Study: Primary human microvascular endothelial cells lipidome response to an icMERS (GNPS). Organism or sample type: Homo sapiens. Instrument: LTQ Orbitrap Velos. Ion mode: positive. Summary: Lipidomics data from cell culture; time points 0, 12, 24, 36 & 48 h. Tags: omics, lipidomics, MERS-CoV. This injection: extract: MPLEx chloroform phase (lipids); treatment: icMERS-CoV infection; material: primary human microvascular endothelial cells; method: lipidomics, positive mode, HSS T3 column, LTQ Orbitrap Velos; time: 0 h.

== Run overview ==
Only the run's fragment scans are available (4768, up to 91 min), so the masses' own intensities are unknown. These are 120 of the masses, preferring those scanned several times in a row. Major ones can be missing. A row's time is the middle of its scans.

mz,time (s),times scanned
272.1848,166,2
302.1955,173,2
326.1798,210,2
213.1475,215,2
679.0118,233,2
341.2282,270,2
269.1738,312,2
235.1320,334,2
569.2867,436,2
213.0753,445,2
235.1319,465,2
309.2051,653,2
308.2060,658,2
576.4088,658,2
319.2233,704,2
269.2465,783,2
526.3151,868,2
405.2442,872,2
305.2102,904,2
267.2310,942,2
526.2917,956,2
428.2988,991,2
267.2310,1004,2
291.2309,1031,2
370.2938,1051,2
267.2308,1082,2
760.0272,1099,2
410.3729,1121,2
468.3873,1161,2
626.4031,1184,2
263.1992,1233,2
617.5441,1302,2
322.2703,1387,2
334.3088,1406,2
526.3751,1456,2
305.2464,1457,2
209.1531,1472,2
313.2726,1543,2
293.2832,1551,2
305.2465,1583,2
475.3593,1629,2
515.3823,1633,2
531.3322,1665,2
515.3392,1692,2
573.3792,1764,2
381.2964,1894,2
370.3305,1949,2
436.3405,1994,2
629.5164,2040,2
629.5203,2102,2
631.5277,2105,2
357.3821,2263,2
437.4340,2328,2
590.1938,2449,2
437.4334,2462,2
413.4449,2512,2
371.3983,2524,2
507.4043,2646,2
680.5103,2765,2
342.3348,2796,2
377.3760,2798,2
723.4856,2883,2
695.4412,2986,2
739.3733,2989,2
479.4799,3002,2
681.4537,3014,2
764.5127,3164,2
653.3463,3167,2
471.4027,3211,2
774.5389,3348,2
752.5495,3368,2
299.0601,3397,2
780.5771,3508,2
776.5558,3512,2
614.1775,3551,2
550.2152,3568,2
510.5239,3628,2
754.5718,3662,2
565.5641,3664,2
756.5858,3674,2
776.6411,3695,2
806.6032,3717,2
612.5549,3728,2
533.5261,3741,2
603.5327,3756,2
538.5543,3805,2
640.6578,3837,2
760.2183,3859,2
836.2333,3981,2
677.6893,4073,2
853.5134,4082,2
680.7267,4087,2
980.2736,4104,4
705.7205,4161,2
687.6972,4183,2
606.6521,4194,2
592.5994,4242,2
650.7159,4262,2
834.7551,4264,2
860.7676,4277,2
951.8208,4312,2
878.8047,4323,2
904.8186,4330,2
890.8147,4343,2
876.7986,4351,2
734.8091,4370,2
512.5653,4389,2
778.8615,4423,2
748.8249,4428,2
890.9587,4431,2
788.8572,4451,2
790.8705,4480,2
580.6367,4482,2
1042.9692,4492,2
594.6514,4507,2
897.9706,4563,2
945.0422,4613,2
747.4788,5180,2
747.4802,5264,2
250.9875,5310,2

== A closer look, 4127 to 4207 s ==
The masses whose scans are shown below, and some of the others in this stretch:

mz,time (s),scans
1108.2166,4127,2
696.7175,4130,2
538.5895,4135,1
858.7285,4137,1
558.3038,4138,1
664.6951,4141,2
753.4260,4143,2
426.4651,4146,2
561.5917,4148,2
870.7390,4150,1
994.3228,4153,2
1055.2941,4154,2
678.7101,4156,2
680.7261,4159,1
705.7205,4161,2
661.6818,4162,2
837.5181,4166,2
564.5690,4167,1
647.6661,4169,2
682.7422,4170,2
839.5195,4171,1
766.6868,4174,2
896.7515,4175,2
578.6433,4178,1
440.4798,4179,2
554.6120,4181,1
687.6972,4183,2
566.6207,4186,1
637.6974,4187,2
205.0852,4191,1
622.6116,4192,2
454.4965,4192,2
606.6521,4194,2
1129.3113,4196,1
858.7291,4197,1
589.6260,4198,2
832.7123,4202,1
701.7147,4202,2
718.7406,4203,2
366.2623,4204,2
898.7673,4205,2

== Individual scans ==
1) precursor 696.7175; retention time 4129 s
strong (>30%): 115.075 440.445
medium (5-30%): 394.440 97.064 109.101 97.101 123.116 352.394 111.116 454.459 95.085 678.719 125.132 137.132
Formula candidates: C45H94NO3+ 0.18. Low-mass fragments fit 137.132 C10H17+, 125.132 C9H17+, 123.116 C9H15+, 115.075 C6H11O2+, 111.116 C8H15+, 109.101 C8H13+, 97.101 C7H13+, 97.064 C6H9O+, 95.085 C7H11+.

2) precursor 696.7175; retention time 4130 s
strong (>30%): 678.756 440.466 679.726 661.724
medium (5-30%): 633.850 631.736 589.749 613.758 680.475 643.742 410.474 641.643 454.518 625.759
Likely inorganic or metal-containing ion. (p = 0.65)

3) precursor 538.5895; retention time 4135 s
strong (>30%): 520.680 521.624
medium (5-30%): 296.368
Likely inorganic or metal-containing ion. A better scan would help confirm this. (p = 0.78)

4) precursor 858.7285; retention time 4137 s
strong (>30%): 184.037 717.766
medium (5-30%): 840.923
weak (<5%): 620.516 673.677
Best ion formula, uncertain: C50H101NO7P+. A better scan would help confirm this. (p = 0.70).
Assigned peaks: 184.037 C4H11NO5P+

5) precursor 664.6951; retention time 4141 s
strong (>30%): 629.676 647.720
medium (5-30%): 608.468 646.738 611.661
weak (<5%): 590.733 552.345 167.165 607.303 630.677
Likely inorganic or metal-containing ion. (p = 0.65)

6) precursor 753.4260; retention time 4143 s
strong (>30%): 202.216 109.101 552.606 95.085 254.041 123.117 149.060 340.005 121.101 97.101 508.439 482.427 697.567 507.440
Ion C36H65O16+, likely [M+H]+ of C36H64O16; structure open. (p = 0.84).
Chance of each structure for C36H64O16 [M+H]+: Emmyguyacin A, CCCCCC(CCCCCCCCCCCCCCCC(=O)OC1C(O)C(CO)OC(OC2OC(CO)C(O)C(O)C2O)C1O)OC(=O)C(=O)O 0.44 | none of these 0.56
Assigned peaks: 507.440 C32H59O4+ | 340.005 C13H8O11+• | 254.041 C11H10O7+• | 149.060 C9H9O2+ | 123.117 C9H15+ | 121.101 C9H13+ | 109.101 C8H13+ | 97.101 C7H13+ | 95.085 C7H11+

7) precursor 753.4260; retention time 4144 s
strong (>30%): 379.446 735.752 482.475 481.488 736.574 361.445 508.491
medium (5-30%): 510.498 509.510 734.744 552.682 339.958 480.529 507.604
Best ion formula, uncertain: C36H65O16+. A better scan would help confirm this. Some main peaks are unassigned, so the spectrum may be mixed.

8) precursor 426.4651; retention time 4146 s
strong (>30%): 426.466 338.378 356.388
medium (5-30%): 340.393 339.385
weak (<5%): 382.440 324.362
The ion is C28H60NO+. (p = 0.98). Class: Organonitrogen compounds.
Assigned peaks: 426.466 precursor | 356.388 C23H50NO+ (C5H10 lost) | 340.393 C23H50N+ (C5H10O lost) | 338.378 C23H48N+ (C5H12O lost)

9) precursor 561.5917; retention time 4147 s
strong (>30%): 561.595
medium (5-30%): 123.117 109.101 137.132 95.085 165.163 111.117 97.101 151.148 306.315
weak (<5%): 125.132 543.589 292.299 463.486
Best ion formula, uncertain: C39H77O+. (p = 0.57).
Chance of each structure for C39H76O [M+H]+: nonatriacont-30-en-2-one, CCCCCCCCC=CCCCCCCCCCCCCCCCCCCCCCCCCCCCC(C)=O 0.35 | none of these 0.65
Assigned peaks: 561.595 precursor | 463.486 C32H63O+ (C7H14 lost) | 165.163 C12H21+ | 151.148 C11H19+ | 137.132 C10H17+ | 125.132 C9H17+ | 123.117 C9H15+ | 111.117 C8H15+ | 109.101 C8H13+ | 97.101 C7H13+ | 95.085 C7H11+

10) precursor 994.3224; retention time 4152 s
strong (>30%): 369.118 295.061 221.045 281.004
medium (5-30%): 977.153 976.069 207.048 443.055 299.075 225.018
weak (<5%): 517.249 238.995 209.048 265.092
Likely siloxane background ion. A better scan would help confirm this. (p = 0.85)

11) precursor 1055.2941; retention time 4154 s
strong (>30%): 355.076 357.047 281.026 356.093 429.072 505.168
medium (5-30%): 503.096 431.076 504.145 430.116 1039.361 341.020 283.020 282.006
Likely siloxane background ion. A better scan would help confirm this. (p = 0.93)

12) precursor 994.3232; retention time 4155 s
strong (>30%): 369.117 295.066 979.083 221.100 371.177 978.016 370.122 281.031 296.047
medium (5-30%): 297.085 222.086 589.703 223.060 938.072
Likely siloxane background ion. A better scan would help confirm this. (p = 0.83)

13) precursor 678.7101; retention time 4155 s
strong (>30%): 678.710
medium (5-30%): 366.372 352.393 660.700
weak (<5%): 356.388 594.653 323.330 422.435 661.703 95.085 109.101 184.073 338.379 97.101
Likely inorganic or metal-containing ion. A better scan would help confirm this. (p = 0.60)

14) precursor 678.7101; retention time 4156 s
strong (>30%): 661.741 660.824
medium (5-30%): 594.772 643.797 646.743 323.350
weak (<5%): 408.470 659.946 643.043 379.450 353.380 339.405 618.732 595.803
Likely inorganic or metal-containing ion. (p = 0.65)

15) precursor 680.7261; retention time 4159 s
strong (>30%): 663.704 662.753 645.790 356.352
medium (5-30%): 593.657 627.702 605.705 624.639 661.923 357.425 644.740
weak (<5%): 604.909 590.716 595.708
Likely inorganic or metal-containing ion. A better scan would help confirm this. (p = 0.72)

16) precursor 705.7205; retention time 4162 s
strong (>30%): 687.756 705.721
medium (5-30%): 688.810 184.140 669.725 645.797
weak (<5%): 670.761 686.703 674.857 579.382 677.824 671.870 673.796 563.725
Best ion formula, uncertain: C46H93N2O2+. A better scan would help confirm this. Some main peaks are unassigned, so the spectrum may be mixed.

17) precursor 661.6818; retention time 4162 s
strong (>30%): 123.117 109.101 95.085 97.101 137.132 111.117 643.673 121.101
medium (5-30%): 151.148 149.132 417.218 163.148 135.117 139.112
Best formula C45H88O2 as [M+H]+; not identified further.
Assigned peaks: 643.673 C45H87O+ (H2O lost) | 163.148 C12H19+ | 151.148 C11H19+ | 149.132 C11H17+ | 139.112 C9H15O+ | 137.132 C10H17+ | 135.117 C10H15+ | 123.117 C9H15+ | 121.101 C9H13+ | 111.117 C8H15+ | 109.101 C8H13+ | 97.101 C7H13+ | 95.085 C7H11+

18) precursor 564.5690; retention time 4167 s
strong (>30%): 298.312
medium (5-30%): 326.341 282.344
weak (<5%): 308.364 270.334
Best ion formula, uncertain: C37H74NO2+.

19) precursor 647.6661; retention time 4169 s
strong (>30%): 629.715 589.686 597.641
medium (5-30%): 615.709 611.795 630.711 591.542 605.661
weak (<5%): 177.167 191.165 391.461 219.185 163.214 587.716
Likely inorganic or metal-containing ion. (p = 0.65)

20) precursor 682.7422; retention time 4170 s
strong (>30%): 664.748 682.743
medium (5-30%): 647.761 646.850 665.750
Likely inorganic or metal-containing ion. (p = 0.65)

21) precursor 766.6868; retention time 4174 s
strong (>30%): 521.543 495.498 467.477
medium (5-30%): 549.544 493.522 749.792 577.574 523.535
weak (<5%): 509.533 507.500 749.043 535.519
The ion is C47H92NO6+. A better scan would help confirm this. Some main peaks are unassigned, so the spectrum may be mixed.

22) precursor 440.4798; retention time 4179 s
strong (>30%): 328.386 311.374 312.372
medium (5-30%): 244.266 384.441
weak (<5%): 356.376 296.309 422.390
The ion is C29H62NO+. A better scan would help confirm this. Some main peaks are unassigned, so the spectrum may be mixed.

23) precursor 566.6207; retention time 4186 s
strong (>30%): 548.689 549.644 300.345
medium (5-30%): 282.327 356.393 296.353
The ion is C38H80NO+. A better scan would help confirm this.

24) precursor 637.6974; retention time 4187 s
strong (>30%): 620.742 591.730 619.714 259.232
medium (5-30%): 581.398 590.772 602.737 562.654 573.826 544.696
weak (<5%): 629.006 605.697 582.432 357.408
Likely inorganic or metal-containing ion. (p = 0.65)

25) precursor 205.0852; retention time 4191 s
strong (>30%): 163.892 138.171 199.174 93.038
Best ion formula, uncertain: C12H13O3+. A better scan would help confirm this.

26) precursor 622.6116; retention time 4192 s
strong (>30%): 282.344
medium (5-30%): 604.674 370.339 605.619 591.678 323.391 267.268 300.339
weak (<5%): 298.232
Best ion formula, uncertain: C40H80NO3+. A better scan would help confirm this.

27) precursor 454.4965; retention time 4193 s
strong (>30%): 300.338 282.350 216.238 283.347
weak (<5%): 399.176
The ion is C30H64NO+. A better scan would help confirm this.

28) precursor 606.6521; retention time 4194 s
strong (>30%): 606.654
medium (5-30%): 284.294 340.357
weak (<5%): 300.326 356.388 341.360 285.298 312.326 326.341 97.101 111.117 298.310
Best ion formula, uncertain: C41H84NO+. (p = 0.67).
Chance of each structure for C41H83NO [M+H]+: CCCCCCCCCCCCCCCCCCCCCC(=O)NCCCCCCCCCCCCCCCCCCC (in silico) 0.07 | CCCCCCCCCCCCCCCCCCCCCCCNC(=O)CCCCCCCCCCCCCCCCC (in silico) 0.05 | none of these 0.88
Assigned peaks: 606.654 precursor | 356.388 C23H50NO+ | 340.357 C22H46NO+ | 312.326 C20H42NO+ | 300.326 C19H42NO+ | 284.294 C18H38NO+

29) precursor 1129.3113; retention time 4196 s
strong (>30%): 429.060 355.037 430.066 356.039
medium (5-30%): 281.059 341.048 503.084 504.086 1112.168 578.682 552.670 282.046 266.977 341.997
Likely siloxane background ion. A better scan would help confirm this. (p = 0.93)

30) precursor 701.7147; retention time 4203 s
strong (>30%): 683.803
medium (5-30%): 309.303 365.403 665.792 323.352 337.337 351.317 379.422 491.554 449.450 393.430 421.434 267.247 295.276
Best ion formula, uncertain: C48H93O2+. A better scan would help confirm this. Some main peaks are unassigned, so the spectrum may be mixed.

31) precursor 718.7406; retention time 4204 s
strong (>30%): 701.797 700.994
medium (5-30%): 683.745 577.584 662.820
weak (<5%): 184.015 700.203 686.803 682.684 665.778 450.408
Best ion formula, uncertain: C48H96NO2+. A better scan would help confirm this. Some main peaks are unassigned, so the spectrum may be mixed.

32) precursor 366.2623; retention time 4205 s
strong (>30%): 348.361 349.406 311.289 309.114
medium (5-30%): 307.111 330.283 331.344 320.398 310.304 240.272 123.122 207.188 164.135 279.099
Best ion formula, uncertain: C21H36NO4+. Some main peaks are unassigned, so the spectrum may be mixed.

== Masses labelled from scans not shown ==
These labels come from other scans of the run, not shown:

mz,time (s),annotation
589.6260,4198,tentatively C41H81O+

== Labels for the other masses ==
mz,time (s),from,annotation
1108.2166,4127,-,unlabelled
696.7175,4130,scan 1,unlabelled
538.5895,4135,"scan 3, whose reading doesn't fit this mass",unlabelled
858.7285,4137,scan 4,tentatively C50H101NO7P+
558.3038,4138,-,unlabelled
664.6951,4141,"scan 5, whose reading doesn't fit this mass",unlabelled
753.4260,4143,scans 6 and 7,probably C36H64O16 [M+H]+
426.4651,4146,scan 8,C28H60NO+
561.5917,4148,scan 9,tentatively C39H77O+
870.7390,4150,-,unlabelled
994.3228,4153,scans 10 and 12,probably a siloxane background ion
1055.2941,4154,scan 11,probably a siloxane background ion
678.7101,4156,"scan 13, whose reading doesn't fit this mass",unlabelled
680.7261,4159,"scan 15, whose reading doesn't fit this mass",unlabelled
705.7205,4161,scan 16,tentatively C46H93N2O2+ (the spectrum may be mixed)
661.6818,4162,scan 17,probably C45H88O2 [M+H]+
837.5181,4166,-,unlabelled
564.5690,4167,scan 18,tentatively C37H74NO2+
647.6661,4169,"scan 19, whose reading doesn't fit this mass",unlabelled
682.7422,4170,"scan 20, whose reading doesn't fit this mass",unlabelled
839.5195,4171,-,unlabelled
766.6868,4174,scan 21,probably C47H92NO6+ (the spectrum may be mixed)
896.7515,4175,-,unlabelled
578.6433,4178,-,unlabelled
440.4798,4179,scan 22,probably C29H62NO+ (the spectrum may be mixed)
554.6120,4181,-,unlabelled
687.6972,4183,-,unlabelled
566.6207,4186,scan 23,probably C38H80NO+
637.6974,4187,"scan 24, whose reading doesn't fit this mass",unlabelled
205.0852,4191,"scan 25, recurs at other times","tentatively C12H13O3+ (perhaps background, or a peak's tail)"
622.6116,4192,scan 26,tentatively C40H80NO3+
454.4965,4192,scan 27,probably C30H64NO+
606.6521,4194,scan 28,tentatively C41H84NO+
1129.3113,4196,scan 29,probably a siloxane background ion
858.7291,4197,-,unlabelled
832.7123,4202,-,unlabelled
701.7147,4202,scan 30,tentatively C48H93O2+ (the spectrum may be mixed)
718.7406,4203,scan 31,tentatively C48H96NO2+ (the spectrum may be mixed)
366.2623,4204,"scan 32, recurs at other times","tentatively C21H36NO4+ (the spectrum may be mixed) (perhaps background, or a peak's tail)"
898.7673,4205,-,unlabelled